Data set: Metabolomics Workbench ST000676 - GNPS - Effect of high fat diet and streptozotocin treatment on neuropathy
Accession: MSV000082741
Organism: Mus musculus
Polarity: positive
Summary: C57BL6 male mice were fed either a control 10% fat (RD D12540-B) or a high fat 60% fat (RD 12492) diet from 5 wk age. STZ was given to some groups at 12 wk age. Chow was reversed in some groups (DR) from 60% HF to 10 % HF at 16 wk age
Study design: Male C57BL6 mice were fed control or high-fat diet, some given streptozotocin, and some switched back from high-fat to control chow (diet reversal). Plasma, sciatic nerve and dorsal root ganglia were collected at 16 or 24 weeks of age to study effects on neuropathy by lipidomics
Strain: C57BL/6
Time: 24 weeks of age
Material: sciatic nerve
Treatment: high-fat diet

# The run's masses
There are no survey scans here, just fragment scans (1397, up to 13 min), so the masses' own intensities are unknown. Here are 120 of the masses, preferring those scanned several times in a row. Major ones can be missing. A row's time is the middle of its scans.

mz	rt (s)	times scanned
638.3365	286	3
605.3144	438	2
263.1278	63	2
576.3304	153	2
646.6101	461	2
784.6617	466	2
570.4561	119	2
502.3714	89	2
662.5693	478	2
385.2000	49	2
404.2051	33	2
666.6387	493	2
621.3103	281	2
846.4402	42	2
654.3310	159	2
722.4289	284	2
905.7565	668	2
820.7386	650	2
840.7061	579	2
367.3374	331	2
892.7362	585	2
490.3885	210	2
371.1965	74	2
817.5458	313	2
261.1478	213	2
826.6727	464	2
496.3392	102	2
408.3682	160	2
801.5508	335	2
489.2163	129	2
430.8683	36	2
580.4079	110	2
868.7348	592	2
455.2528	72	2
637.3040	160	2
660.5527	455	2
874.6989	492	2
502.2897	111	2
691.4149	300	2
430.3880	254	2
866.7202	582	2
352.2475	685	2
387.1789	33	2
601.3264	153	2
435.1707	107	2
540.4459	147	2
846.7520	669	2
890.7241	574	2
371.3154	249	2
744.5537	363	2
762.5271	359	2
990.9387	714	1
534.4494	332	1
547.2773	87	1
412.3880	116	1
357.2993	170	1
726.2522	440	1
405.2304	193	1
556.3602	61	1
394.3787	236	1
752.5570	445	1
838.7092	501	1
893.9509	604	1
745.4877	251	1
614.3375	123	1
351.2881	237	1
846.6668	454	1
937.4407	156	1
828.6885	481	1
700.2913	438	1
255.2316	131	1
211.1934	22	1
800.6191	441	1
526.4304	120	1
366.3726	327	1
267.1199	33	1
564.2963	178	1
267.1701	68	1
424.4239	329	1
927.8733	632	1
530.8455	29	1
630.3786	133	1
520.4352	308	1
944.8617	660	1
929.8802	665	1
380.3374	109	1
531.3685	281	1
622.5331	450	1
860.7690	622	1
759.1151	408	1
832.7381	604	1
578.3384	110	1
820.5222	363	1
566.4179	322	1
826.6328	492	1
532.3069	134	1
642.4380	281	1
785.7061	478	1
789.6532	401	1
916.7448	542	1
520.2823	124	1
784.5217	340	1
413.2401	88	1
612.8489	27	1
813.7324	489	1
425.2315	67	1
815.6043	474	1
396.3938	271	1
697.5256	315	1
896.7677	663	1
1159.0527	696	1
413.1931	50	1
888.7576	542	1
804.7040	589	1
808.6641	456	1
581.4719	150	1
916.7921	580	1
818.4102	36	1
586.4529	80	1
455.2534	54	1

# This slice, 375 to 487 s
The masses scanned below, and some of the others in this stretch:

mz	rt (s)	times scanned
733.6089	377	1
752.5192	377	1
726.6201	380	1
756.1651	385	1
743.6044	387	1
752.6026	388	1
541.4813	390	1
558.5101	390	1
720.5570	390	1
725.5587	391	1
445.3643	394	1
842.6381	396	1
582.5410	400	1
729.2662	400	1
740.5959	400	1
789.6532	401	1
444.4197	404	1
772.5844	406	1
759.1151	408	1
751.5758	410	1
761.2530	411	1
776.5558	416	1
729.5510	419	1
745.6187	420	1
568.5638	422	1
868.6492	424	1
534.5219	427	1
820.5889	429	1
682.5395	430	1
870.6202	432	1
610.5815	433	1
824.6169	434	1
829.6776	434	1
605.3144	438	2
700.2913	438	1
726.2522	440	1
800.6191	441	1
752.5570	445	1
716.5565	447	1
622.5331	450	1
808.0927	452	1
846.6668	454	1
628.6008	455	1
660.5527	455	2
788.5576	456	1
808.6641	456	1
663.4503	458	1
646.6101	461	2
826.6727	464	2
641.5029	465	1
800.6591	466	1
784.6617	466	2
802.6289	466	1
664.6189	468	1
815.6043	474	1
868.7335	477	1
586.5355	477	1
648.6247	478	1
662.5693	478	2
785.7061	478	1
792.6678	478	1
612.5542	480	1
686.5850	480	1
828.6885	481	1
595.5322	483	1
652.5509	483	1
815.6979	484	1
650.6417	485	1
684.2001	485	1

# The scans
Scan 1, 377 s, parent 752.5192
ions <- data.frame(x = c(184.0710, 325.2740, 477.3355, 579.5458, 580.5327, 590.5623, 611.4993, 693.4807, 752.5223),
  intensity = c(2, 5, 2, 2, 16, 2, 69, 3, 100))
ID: PE 37:5, C42H74NO8P, [M+H]+; phosphatidylethanolamine by its class-specific fragments.

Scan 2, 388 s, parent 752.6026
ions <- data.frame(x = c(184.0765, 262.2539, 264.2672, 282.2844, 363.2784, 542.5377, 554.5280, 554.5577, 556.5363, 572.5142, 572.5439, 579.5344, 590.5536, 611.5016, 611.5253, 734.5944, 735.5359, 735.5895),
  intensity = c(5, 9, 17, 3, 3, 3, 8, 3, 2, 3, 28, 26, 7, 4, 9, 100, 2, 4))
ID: Assigned product ions: 734.5944 C44H80NO7+, 579.5344 C37H71O4+. Likely formula C44H81NO8 ([M+H]+, ion C44H82NO8+). Estimated probability 0.95. Likely class: Sphingolipids.

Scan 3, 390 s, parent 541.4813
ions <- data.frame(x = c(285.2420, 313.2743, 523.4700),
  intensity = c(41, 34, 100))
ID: Likely formula C33H64O5 ([M+H]+, ion C33H65O5+). Estimated probability 1.00. Likely class: Glycerolipids.

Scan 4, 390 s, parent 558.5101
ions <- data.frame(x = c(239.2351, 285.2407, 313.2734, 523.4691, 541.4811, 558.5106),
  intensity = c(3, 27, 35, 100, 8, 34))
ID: Elutes with scan 3, and the two masses fit one molecule, C33H64O5, as [M+H]+ there and [M+NH4]+ here. Fragments: 523.4691 C33H63O4+, 313.2734 C19H37O3+, 285.2407 C17H33O3+. Lipid: DG 14:0_16:0 (C33H64O5, [M+NH4]+).

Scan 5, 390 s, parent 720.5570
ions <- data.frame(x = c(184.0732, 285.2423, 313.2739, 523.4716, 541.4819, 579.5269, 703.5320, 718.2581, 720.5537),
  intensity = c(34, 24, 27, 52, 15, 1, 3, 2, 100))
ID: Fragments: 703.5320 C39H75O10+, 541.4819 C33H65O5+, 523.4716 C33H63O4+, 313.2739 C19H37O3+, 285.2423 C17H33O3+. [M+NH4]+ of MGDG 14:0_16:0, C39H74O10 (rule-based lipid annotation). The spectrum gives chain length, not branching or attachment site.

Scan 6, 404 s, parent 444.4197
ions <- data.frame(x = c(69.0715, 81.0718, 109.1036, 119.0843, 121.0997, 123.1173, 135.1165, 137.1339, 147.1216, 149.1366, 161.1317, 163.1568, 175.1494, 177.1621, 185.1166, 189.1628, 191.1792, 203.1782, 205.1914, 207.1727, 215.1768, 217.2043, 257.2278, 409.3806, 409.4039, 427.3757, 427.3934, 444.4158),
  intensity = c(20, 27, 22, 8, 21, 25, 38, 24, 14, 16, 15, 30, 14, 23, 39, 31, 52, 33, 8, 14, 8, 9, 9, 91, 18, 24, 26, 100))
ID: Precursor loses NH3 to 427.3934. By mass alone: 161.1317 C12H17+, 135.1165 C10H15+, 123.1173 C9H15+.

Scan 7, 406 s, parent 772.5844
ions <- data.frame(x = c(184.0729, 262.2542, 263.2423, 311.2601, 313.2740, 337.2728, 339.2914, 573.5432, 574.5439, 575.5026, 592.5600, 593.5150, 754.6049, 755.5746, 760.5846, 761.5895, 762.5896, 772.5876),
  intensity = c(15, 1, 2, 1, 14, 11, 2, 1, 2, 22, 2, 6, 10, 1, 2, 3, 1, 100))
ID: Peaks explained: 575.5026 C37H67O4+, 337.2728 C21H37O3+, 313.2740 C19H37O3+, 184.0729 C5H15NO4P+. Formula only (level 4): ion C43H83NO8P+; adduct uncertain.

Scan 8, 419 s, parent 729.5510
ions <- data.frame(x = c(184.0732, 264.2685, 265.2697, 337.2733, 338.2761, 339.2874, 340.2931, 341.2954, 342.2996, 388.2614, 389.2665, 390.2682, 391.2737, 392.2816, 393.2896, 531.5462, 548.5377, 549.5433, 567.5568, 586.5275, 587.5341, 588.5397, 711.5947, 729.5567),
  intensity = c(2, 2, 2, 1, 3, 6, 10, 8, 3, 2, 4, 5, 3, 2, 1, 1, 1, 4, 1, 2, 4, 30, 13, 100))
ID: The ion is C40H78N2O7P+. Another ion of the same compound would help confirm this. Estimated probability 0.92.

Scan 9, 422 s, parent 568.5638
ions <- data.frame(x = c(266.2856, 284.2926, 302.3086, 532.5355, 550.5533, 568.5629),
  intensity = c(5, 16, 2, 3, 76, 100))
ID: The ion is C36H74NO3+. Estimated probability 1.00. Likely class: Sphingolipids.

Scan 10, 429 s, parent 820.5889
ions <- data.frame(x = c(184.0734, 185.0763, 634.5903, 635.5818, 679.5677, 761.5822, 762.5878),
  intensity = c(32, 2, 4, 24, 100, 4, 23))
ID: Assigned product ions: 761.5822 C46H82O6P+, 679.5677 C45H75O4+, 184.0734 C5H15NO4P+. The ion is C47H83NO8P+. Estimated probability 0.94. Likely class: Glycerophospholipids.

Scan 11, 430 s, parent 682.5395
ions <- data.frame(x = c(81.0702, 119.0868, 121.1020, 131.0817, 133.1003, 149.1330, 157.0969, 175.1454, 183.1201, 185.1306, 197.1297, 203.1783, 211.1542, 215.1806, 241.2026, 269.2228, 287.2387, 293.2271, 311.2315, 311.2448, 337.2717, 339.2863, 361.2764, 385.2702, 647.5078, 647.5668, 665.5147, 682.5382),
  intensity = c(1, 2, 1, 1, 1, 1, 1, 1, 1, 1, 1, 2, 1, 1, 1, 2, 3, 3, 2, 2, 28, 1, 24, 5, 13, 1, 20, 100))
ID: Fragment formulas: 665.5147 C43H69O5+, 337.2717 C21H37O3+, 293.2271 C22H29+, 203.1783 C15H23+. The ion is C43H72NO5+. Estimated probability 1.00. Likely class: Glycerolipids.

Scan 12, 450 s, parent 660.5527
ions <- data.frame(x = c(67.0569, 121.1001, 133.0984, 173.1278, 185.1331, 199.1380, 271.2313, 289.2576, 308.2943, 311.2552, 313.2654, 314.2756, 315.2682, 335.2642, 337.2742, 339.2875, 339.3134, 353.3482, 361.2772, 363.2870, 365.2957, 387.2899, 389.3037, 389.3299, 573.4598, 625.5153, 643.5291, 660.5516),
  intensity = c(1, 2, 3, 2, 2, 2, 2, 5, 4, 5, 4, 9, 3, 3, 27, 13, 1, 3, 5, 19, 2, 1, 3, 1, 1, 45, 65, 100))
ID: Fragment formulas: 643.5291 C41H71O5+, 625.5153 C41H69O4+, 363.2870 C23H39O3+, 339.2875 C21H39O3+, 337.2742 C21H37O3+, 308.2943 C20H38NO+. [M+NH4]+ of DG 38:5, C41H70O5 (rule-based lipid annotation).

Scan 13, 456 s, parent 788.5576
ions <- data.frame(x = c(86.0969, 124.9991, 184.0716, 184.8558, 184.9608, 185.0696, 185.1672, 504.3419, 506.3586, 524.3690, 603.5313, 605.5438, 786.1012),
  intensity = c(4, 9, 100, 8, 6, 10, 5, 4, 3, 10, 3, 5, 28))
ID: Fragments: 524.3690 C26H55NO7P+, 124.9991 C2H6O4P+, 86.0969 C5H12N+. Lipid: PC O-38:8 (C46H78NO7P, [M+H]+).

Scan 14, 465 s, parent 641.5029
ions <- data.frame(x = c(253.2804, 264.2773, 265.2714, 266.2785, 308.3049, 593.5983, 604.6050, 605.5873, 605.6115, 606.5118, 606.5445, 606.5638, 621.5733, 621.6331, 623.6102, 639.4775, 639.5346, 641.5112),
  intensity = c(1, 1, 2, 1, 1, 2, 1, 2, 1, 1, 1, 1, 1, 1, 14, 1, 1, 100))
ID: Likely inorganic or metal-containing ion. Estimated probability 0.65.

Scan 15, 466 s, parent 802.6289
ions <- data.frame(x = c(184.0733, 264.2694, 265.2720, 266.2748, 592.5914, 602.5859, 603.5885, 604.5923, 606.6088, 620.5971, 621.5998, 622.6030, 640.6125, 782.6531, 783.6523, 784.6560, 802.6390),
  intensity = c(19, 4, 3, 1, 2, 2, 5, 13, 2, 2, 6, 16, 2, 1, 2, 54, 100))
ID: Best ion formula, uncertain: C45H89NO8P+. This scan alone may not settle the call.

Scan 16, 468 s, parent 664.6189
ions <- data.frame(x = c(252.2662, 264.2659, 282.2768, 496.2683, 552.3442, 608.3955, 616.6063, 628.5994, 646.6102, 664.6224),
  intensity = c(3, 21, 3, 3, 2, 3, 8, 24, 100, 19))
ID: Candidate ion formulas, none certain: C42H82NO4+ 0.83. Top candidate: [M+H]+ of C42H81NO4. If C42H82NO4+: fragments: 646.6102 C42H80NO3+, 628.5994 C42H78NO2+. Precursor loses H2O to 646.6102, 2 H2O to 628.5994.

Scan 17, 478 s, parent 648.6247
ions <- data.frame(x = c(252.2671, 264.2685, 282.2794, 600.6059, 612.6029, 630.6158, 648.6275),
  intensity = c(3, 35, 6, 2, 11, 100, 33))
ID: Fragment formulas: 630.6158 C42H80NO2+, 264.2685 C18H34N+. Lipid: Cer 18:1;O2/24:1 (C42H81NO3, [M+H]+).

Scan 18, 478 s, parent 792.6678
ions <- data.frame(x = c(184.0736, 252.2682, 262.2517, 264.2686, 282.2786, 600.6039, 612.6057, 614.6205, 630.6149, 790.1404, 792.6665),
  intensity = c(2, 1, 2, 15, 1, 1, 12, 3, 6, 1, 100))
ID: Assigned ions: 612.6057 C42H78NO+, 264.2686 C18H34N+. Tentatively the lipid HexCer 42:2;O2 (C48H91NO8, [M+H-H2O]+). Estimated probability 0.60.

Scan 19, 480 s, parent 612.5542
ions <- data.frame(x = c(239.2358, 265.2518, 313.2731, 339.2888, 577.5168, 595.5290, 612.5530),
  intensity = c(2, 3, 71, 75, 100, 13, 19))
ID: Fragments: 595.5290 C37H71O5+, 577.5168 C37H69O4+, 339.2888 C21H39O3+, 313.2731 C19H37O3+. Fragments are those of a diacylglycerol. Mass fits DG 16:0_18:1, C37H70O5, as [M+NH4]+.

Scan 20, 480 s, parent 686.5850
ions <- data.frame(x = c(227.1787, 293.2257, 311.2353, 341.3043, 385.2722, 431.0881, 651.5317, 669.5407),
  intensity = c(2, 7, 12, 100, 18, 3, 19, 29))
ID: Elutes with scan 17, and together they fit one molecule, C42H81NO3, as [M+H]+ there and [M+K]+ here. Tentatively the lipid Cer 42:2;O2 (C42H81NO3, [M+K]+). Another ion of the same compound would help confirm this. Estimated probability 0.69.

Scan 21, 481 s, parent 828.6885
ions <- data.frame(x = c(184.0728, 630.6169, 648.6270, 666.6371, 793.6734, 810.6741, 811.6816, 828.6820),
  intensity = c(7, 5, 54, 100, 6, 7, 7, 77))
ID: Precursor loses C6H10O5 to 666.6371, C6H12O6 to 648.6270.

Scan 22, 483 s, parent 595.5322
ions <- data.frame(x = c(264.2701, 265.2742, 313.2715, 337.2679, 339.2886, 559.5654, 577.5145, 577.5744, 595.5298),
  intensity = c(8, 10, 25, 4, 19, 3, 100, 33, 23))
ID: Comes out with scan 19, and together they fit one molecule, C37H70O5, as [M+NH4]+ there and [M+H]+ here. The ion is then C37H71O5+.

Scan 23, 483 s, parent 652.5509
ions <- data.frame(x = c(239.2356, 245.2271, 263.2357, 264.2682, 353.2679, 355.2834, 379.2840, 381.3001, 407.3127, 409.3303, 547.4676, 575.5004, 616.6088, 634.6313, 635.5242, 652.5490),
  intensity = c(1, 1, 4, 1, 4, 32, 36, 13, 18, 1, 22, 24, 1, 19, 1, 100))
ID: Fragments: 575.5004 C37H67O4+, 381.3001 C23H41O4+, 379.2840 C23H39O4+, 355.2834 C21H39O4+. Best ion formula, uncertain: C39H74NO6+.

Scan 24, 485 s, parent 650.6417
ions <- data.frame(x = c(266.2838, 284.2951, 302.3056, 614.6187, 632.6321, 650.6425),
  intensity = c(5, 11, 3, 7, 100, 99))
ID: Fragment formulas: 632.6321 C42H82NO2+, 284.2951 C18H38NO+, 266.2838 C18H36N+. Tentatively the lipid Cer 42:1;O2 (C42H83NO3, [M+H]+). Estimated probability 0.67.

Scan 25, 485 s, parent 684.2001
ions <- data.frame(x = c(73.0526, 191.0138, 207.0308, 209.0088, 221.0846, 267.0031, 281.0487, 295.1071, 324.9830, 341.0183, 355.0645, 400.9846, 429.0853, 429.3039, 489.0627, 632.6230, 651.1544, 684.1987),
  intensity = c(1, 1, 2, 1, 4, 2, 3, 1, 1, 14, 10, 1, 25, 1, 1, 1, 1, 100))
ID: Likely siloxane background ion. Estimated probability 0.95.

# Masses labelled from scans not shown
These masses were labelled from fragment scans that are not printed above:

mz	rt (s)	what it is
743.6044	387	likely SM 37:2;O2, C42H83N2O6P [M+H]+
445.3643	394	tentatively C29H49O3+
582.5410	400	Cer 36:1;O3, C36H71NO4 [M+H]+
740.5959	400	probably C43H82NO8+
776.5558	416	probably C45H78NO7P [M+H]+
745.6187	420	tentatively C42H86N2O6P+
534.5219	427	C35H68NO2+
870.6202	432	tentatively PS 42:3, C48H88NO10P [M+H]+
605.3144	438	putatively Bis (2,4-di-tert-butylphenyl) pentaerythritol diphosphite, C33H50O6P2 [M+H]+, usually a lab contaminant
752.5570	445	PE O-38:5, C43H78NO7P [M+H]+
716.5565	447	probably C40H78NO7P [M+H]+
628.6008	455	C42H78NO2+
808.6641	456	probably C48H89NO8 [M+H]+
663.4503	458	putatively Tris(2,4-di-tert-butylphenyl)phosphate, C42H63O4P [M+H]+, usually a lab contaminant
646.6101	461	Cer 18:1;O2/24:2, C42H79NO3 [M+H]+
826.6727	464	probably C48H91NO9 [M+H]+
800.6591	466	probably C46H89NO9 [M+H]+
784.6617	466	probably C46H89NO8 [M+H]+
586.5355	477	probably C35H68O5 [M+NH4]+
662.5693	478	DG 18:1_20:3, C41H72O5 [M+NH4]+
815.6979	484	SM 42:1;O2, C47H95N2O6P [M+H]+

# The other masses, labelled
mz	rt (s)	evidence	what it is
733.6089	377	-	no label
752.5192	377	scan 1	PE 37:5, C42H74NO8P [M+H]+
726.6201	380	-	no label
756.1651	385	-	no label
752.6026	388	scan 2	probably C44H81NO8 [M+H]+
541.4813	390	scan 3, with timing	probably [M+H]+ of the molecule that gives 558.5101 (DG 14:0_16:0)
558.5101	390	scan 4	DG 14:0_16:0, C33H64O5 [M+NH4]+
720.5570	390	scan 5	MGDG 14:0_16:0, C39H74O10 [M+NH4]+
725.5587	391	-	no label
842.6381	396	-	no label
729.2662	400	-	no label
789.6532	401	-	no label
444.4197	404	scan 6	no label
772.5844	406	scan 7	C43H83NO8P+
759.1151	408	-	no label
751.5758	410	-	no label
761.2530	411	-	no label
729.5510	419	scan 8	probably C40H78N2O7P+
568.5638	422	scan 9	C36H74NO3+
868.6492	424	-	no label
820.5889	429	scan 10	C47H83NO8P+
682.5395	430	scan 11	C43H72NO5+
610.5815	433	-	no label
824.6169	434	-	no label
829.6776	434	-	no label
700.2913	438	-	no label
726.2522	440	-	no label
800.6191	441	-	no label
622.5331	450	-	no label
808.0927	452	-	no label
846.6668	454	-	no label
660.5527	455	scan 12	DG 38:5, C41H70O5 [M+NH4]+
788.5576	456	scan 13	PC O-38:8, C46H78NO7P [M+H]+
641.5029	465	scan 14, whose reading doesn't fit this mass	no label
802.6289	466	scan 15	tentatively C45H89NO8P+
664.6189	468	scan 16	no label
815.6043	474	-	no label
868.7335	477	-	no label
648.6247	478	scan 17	Cer 18:1;O2/24:1, C42H81NO3 [M+H]+
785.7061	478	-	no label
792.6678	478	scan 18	tentatively HexCer 42:2;O2, C48H91NO8 [M+H-H2O]+
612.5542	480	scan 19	DG 16:0_18:1, C37H70O5 [M+NH4]+
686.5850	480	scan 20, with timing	probably [M+K]+ of the molecule that gives 648.6247 (Cer 18:1;O2/24:1)
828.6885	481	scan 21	no label
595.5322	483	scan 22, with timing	probably [M+H]+ of the molecule that gives 612.5542 (DG 16:0_18:1)
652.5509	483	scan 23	tentatively C39H74NO6+
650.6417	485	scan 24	tentatively Cer 42:1;O2, C42H83NO3 [M+H]+
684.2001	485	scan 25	probably a siloxane background ion

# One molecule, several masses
- At 390 s, 2 masses probably come from one molecule, DG 14:0_16:0 (C33H64O5): 558.5101 [M+NH4]+ and 541.4813 [M+H]+.
- At 478 s, 2 masses probably come from one molecule, Cer 18:1;O2/24:1 (C42H81NO3): 648.6247 [M+H]+ and 686.5850 [M+K]+.
- At 480 s, 2 masses probably come from one molecule, DG 16:0_18:1 (C37H70O5): 612.5542 [M+NH4]+ and 595.5322 [M+H]+.